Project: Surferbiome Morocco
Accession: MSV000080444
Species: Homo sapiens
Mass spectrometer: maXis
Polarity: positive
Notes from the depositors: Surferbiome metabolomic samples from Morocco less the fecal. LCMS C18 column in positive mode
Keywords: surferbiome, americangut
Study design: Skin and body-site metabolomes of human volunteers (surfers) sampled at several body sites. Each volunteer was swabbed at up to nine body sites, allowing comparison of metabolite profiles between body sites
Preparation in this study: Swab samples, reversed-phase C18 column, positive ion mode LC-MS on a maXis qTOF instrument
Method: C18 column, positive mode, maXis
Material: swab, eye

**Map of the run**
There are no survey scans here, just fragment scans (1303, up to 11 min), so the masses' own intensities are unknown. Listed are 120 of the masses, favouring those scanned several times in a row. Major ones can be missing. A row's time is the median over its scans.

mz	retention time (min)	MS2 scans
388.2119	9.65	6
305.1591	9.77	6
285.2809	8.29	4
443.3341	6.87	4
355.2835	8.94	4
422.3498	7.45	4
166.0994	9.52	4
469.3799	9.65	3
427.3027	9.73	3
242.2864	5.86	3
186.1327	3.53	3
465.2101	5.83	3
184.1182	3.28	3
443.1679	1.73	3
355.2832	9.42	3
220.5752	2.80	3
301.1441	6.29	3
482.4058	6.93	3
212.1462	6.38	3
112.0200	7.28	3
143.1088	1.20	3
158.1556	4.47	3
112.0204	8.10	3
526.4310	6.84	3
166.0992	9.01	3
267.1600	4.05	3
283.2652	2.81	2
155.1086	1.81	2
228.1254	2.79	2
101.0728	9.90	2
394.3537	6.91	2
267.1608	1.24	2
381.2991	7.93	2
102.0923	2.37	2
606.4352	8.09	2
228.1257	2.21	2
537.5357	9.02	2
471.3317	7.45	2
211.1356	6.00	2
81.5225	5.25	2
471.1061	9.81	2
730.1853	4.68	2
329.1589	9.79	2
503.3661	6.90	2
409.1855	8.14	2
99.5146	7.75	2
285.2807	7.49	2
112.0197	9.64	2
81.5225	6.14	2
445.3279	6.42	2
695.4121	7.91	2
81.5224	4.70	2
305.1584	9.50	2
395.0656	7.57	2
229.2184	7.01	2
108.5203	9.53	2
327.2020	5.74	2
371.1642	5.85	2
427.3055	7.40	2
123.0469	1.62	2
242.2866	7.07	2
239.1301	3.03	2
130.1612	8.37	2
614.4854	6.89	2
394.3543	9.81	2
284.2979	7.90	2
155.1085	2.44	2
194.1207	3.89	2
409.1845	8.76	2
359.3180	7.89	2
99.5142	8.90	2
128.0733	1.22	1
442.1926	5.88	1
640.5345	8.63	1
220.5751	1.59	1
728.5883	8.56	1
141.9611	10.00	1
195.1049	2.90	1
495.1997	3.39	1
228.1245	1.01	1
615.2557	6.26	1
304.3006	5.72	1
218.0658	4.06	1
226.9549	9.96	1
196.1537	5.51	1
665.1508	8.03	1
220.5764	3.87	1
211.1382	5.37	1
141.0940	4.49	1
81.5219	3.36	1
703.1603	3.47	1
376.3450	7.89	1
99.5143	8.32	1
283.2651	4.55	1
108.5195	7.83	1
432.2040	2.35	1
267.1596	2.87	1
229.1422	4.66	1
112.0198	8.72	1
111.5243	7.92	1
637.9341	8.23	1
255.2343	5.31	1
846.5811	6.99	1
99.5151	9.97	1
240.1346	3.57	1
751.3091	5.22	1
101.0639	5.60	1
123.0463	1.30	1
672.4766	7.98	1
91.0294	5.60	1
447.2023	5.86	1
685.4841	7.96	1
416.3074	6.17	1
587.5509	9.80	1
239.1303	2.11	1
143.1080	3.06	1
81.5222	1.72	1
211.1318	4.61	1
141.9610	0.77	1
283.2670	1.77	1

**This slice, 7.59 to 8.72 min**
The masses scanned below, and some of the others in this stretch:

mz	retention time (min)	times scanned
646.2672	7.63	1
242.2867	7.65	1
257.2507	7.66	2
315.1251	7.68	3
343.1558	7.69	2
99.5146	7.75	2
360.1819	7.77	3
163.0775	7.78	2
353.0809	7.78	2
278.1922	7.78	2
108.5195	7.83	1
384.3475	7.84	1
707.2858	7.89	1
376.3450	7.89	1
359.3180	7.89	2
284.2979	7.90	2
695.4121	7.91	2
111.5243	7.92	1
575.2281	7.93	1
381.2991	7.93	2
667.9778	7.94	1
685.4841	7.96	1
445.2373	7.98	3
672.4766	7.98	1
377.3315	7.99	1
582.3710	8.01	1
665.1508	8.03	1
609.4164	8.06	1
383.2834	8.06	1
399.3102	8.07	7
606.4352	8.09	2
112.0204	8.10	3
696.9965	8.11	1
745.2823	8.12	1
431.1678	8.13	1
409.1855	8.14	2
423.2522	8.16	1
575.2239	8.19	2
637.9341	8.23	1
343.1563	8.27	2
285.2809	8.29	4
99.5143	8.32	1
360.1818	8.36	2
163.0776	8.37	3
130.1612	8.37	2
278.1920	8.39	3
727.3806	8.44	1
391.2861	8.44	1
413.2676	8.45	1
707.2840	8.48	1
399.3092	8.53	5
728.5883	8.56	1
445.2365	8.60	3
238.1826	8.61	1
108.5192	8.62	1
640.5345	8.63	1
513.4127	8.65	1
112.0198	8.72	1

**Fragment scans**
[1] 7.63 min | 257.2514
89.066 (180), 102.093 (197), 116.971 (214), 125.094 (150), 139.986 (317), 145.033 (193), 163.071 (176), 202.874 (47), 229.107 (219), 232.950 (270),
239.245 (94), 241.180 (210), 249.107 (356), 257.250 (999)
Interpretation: Composition C16H33O2+; not identified further. This scan alone may not settle the call. Some main peaks are unassigned, so the spectrum may be mixed.

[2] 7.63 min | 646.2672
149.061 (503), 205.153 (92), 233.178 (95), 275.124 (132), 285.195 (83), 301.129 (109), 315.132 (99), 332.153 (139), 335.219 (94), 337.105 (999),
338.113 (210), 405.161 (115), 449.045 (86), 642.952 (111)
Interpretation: Best ion formula, uncertain: C36H40NO10+. Another ion of the same compound would help confirm this.

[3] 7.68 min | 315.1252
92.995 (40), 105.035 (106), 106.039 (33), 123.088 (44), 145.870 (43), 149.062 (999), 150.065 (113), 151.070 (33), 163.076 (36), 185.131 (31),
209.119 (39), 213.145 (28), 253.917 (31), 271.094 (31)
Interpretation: Tentatively Diethylene glycol dibenzoate, O=C(OCCOCCOC(=O)c1ccccc1)c1ccccc1 or a related isomer (C18H18O5, [M+H]+). This scan alone may not settle the call.
Ranked candidates for C18H18O5 [M+H]+: Diethylene glycol dibenzoate, O=C(OCCOCCOC(=O)c1ccccc1)c1ccccc1: 31%; none of these: 69%

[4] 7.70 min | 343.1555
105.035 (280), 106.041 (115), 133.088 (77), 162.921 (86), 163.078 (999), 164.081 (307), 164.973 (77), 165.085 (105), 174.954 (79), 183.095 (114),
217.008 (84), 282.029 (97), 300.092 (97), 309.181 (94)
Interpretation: Tentatively Di(propylene glycol) dibenzoate, CC(COCC(C)OC(=O)c1ccccc1)OC(=O)c1ccccc1 (C20H22O5, [M+H]+).
Ranked candidates for C20H22O5 [M+H]+: Di(propylene glycol) dibenzoate, CC(COCC(C)OC(=O)c1ccccc1)OC(=O)c1ccccc1: 63%; 2-(2-benzoyloxypropoxy)propyl benzoate, CC(COC(=O)c1ccccc1)OCC(C)OC(=O)c1ccccc1: 8%; 3-(3-benzoyloxypropoxy)propyl benzoate, O=C(OCCCOCCCOC(=O)c1ccccc1)c1ccccc1: 7%; none of these: 22%

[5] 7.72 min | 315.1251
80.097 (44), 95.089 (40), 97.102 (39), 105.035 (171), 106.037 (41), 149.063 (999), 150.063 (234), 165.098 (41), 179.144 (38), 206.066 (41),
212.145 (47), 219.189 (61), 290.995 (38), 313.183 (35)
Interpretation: Best ion formula, uncertain: C18H19O5+. This scan alone may not settle the call. Some main peaks are unassigned, so the spectrum may be mixed.

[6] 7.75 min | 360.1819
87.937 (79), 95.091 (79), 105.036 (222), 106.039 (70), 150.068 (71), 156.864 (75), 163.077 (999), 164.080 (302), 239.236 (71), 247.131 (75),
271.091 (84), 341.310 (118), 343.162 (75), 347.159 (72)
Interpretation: Best ion formula, uncertain: C20H26NO5+.

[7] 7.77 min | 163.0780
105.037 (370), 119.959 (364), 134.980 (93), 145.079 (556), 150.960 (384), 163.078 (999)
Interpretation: Best ion formula, uncertain: C10H11O2+. This scan alone may not settle the call. Some main peaks are unassigned, so the spectrum may be mixed.

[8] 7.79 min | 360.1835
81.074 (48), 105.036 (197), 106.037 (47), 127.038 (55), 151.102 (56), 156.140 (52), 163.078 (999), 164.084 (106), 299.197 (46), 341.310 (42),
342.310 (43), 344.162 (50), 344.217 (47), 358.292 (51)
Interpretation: Best ion formula, uncertain: C20H26NO5+. This scan alone may not settle the call.

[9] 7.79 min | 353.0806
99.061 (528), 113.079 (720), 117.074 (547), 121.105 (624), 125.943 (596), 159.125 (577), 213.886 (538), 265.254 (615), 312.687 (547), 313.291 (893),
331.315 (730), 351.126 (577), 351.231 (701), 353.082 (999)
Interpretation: Best ion formula, uncertain: C18H18KO5+. Another ion of the same compound would help confirm this. Some main peaks are unassigned, so the spectrum may be mixed.

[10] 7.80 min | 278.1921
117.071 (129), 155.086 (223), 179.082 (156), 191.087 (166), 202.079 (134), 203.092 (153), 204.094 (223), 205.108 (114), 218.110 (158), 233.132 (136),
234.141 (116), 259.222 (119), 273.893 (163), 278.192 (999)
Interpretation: Composition C20H24N+; not identified further.

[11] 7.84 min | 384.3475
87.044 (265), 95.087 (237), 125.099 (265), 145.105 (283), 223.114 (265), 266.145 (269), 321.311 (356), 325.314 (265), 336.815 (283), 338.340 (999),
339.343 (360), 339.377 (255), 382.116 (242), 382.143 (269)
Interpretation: Neutral losses: CH2O2 to 338.340. Small ions: 125.099 C8H13O+, 95.087 C7H11+, 87.044 C4H7O2+.

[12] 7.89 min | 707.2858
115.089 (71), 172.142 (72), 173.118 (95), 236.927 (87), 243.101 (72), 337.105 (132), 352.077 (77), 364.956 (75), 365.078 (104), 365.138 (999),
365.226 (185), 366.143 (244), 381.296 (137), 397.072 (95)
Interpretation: Best ion formula, uncertain: C40H44NaO10+. Another ion of the same compound would help confirm this.

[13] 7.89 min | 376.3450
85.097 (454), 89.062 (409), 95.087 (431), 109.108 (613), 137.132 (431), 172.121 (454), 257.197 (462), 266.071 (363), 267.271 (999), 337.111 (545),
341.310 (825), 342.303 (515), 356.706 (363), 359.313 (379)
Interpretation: Best ion formula, uncertain: C21H46NO4+. Some main peaks are unassigned, so the spectrum may be mixed.

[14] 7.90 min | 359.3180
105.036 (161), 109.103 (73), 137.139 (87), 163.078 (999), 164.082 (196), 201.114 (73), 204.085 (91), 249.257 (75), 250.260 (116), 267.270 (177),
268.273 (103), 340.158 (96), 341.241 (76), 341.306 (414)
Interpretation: Best ion formula, uncertain: C21H43O4+. Some main peaks are unassigned, so the spectrum may be mixed.

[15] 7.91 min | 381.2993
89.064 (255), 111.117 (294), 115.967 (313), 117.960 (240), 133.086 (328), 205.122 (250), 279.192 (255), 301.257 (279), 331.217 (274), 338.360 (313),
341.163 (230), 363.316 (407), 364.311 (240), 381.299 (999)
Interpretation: Best ion formula, uncertain: C21H42NaO4+. Another ion of the same compound would help confirm this. Some main peaks are unassigned, so the spectrum may be mixed.

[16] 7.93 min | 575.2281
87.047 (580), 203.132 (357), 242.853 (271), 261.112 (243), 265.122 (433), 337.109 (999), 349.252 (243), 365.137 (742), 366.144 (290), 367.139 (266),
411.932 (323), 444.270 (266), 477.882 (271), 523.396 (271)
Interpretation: Best ion formula, uncertain: C31H36NaO9+. This scan alone may not settle the call.

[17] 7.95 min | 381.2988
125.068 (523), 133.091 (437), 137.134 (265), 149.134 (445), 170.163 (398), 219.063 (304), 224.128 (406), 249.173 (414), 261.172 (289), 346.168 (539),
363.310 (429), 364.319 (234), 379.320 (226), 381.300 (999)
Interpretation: Best ion formula, uncertain: C21H42NaO4+. Another ion of the same compound would help confirm this. Some main peaks are unassigned, so the spectrum may be mixed.

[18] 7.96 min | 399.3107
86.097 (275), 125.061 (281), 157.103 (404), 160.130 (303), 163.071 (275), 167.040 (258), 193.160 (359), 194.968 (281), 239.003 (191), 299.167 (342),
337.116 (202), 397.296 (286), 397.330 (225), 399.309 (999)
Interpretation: Small ions: 157.103 C12H13+, 86.097 C5H12N+.

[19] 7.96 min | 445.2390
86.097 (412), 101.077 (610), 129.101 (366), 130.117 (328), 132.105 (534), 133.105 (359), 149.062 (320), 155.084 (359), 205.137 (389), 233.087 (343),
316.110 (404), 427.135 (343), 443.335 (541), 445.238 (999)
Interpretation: Small ions: 132.105 C6H14NO2+, 86.097 C5H12N+.

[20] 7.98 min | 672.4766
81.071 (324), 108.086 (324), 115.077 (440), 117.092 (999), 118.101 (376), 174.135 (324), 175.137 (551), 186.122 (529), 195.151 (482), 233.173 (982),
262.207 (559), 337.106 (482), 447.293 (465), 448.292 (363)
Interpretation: Small ions: 81.071 C6H9+.

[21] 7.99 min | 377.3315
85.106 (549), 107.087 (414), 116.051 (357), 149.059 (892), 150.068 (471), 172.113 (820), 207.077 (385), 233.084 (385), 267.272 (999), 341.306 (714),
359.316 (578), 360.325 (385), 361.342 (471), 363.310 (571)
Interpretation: Small ions: 116.051 C8H6N+, 107.087 C8H11+.

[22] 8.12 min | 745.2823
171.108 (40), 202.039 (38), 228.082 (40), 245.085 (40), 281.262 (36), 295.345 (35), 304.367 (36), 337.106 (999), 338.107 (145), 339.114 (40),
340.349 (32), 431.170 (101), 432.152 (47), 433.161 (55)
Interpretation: Ranked ion formulas (unconfirmed): C29H50N2O18P+, score 0.10.

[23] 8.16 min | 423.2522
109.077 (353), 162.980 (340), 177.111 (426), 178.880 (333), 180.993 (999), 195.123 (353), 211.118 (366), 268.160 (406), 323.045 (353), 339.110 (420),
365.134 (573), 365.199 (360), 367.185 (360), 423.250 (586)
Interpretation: Small ions: 109.077 C6H9N2+.

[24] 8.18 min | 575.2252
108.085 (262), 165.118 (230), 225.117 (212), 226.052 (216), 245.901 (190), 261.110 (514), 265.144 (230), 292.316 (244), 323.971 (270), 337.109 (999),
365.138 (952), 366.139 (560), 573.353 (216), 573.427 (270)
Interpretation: Best ion formula, uncertain: C31H36NaO9+. This scan alone may not settle the call.

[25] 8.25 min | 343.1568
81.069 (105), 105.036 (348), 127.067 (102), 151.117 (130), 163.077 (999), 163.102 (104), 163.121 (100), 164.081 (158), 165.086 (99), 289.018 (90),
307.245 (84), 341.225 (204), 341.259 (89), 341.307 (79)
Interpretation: Tentatively Di(propylene glycol) dibenzoate, CC(COCC(C)OC(=O)c1ccccc1)OC(=O)c1ccccc1 (C20H22O5, [M+H]+). Some main peaks are unassigned, so the spectrum may be mixed.

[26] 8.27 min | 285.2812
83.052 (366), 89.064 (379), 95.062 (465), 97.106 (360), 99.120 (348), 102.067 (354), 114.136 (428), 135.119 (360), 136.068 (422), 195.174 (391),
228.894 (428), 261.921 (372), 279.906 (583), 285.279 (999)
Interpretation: Best ion formula, uncertain: C18H37O2+. Some main peaks are unassigned, so the spectrum may be mixed.

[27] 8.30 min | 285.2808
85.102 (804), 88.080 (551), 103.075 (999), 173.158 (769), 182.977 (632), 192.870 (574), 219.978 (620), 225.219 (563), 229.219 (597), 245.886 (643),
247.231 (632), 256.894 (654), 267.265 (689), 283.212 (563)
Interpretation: Neutral losses: C4H8 to 229.219. Small ions: 85.102 C6H13+.

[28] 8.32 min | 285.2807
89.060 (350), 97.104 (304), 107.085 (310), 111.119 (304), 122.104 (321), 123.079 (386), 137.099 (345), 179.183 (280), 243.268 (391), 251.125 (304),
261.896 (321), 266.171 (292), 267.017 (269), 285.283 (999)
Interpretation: Best ion formula, uncertain: C18H37O2+. Some main peaks are unassigned, so the spectrum may be mixed.

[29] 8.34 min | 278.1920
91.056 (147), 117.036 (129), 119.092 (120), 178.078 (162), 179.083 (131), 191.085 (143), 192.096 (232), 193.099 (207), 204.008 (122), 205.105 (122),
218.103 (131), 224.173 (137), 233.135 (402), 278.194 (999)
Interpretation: Best ion formula, uncertain: C20H24N+.

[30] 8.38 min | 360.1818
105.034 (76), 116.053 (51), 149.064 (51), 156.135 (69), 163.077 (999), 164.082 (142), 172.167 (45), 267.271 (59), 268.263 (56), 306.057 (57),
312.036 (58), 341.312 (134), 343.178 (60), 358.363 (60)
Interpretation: Best ion formula, uncertain: C20H26NO5+.

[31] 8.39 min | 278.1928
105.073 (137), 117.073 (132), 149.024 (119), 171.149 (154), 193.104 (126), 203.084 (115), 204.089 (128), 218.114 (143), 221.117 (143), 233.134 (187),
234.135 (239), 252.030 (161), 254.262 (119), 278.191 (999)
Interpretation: Best ion formula, uncertain: C20H24N+. Some main peaks are unassigned, so the spectrum may be mixed.

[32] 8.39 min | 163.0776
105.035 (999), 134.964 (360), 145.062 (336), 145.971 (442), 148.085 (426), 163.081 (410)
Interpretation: Best ion formula, uncertain: C10H11O2+. This scan alone may not settle the call.

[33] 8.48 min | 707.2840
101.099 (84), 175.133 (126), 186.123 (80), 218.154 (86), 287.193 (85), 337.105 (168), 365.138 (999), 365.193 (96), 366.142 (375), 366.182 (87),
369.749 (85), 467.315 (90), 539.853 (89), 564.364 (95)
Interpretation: Best ion formula, uncertain: C40H44NaO10+. Another ion of the same compound would help confirm this.

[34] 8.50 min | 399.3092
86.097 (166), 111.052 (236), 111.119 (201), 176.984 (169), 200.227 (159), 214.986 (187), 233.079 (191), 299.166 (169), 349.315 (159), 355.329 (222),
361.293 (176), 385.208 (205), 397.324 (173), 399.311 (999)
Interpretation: Small ions: 111.119 C8H15+, 86.097 C5H12N+.

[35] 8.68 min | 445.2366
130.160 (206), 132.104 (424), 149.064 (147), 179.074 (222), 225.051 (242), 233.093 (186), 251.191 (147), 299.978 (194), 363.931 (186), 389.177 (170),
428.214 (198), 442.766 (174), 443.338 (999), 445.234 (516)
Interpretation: Neutral losses: C4H8 to 389.177. Small ions: 130.160 C8H20N+.

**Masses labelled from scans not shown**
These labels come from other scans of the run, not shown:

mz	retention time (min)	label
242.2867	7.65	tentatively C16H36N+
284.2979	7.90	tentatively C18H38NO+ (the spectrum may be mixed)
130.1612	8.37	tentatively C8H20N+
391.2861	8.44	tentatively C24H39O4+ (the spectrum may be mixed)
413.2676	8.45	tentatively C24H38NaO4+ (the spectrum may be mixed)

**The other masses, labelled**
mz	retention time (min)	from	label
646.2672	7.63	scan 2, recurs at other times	tentatively C36H40NO10+ (perhaps background, or a peak's tail)
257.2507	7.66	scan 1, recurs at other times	probably C16H33O2+ (the spectrum may be mixed) (perhaps background, or a peak's tail)
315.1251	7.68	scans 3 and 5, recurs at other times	tentatively Diethylene glycol dibenzoate or an isomer, C18H18O5 [M+H]+, usually a lab contaminant (perhaps background, or a peak's tail)
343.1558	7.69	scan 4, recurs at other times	tentatively Di(propylene glycol) dibenzoate, C20H22O5 [M+H]+, usually a lab contaminant (perhaps background, or a peak's tail)
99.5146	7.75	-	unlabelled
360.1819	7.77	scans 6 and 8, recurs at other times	tentatively C20H26NO5+ (perhaps background, or a peak's tail)
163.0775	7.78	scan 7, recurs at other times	tentatively C10H11O2+ (the spectrum may be mixed) (perhaps background, or a peak's tail)
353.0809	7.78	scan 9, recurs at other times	tentatively C18H18KO5+ (the spectrum may be mixed) (perhaps background, or a peak's tail)
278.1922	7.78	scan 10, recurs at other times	probably C20H24N+ (perhaps background, or a peak's tail)
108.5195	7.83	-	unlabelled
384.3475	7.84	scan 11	unlabelled
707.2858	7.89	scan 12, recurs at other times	tentatively C40H44NaO10+ (perhaps background, or a peak's tail)
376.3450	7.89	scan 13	tentatively C21H46NO4+ (the spectrum may be mixed)
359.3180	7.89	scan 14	tentatively C21H43O4+ (the spectrum may be mixed)
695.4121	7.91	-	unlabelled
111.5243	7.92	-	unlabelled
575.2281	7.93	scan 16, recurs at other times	tentatively C31H36NaO9+ (perhaps background, or a peak's tail)
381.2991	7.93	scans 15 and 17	tentatively C21H42NaO4+ (the spectrum may be mixed)
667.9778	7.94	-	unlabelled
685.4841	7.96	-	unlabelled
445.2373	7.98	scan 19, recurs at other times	unlabelled (perhaps background, or a peak's tail)
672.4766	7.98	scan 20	unlabelled
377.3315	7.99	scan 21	unlabelled
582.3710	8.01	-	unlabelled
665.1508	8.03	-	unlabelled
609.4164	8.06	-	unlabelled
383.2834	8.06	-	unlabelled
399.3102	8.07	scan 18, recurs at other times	unlabelled (perhaps background, or a peak's tail)
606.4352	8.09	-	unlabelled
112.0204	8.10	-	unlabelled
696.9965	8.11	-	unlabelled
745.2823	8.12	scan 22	unlabelled
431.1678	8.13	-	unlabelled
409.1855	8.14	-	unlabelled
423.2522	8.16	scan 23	unlabelled
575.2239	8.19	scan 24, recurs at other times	tentatively C31H36NaO9+ (perhaps background, or a peak's tail)
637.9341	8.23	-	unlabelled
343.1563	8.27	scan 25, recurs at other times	tentatively Di(propylene glycol) dibenzoate, C20H22O5 [M+H]+ (the spectrum may be mixed), usually a lab contaminant (perhaps background, or a peak's tail)
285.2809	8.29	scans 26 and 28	tentatively C18H37O2+ (the spectrum may be mixed)
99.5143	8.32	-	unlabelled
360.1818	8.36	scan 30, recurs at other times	tentatively C20H26NO5+ (perhaps background, or a peak's tail)
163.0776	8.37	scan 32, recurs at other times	tentatively C10H11O2+ (perhaps background, or a peak's tail)
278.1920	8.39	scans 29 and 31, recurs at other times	tentatively C20H24N+ (perhaps background, or a peak's tail)
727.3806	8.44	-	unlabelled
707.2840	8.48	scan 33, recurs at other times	tentatively C40H44NaO10+ (perhaps background, or a peak's tail)
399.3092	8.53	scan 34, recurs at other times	unlabelled (perhaps background, or a peak's tail)
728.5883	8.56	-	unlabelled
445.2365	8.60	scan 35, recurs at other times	unlabelled (perhaps background, or a peak's tail)
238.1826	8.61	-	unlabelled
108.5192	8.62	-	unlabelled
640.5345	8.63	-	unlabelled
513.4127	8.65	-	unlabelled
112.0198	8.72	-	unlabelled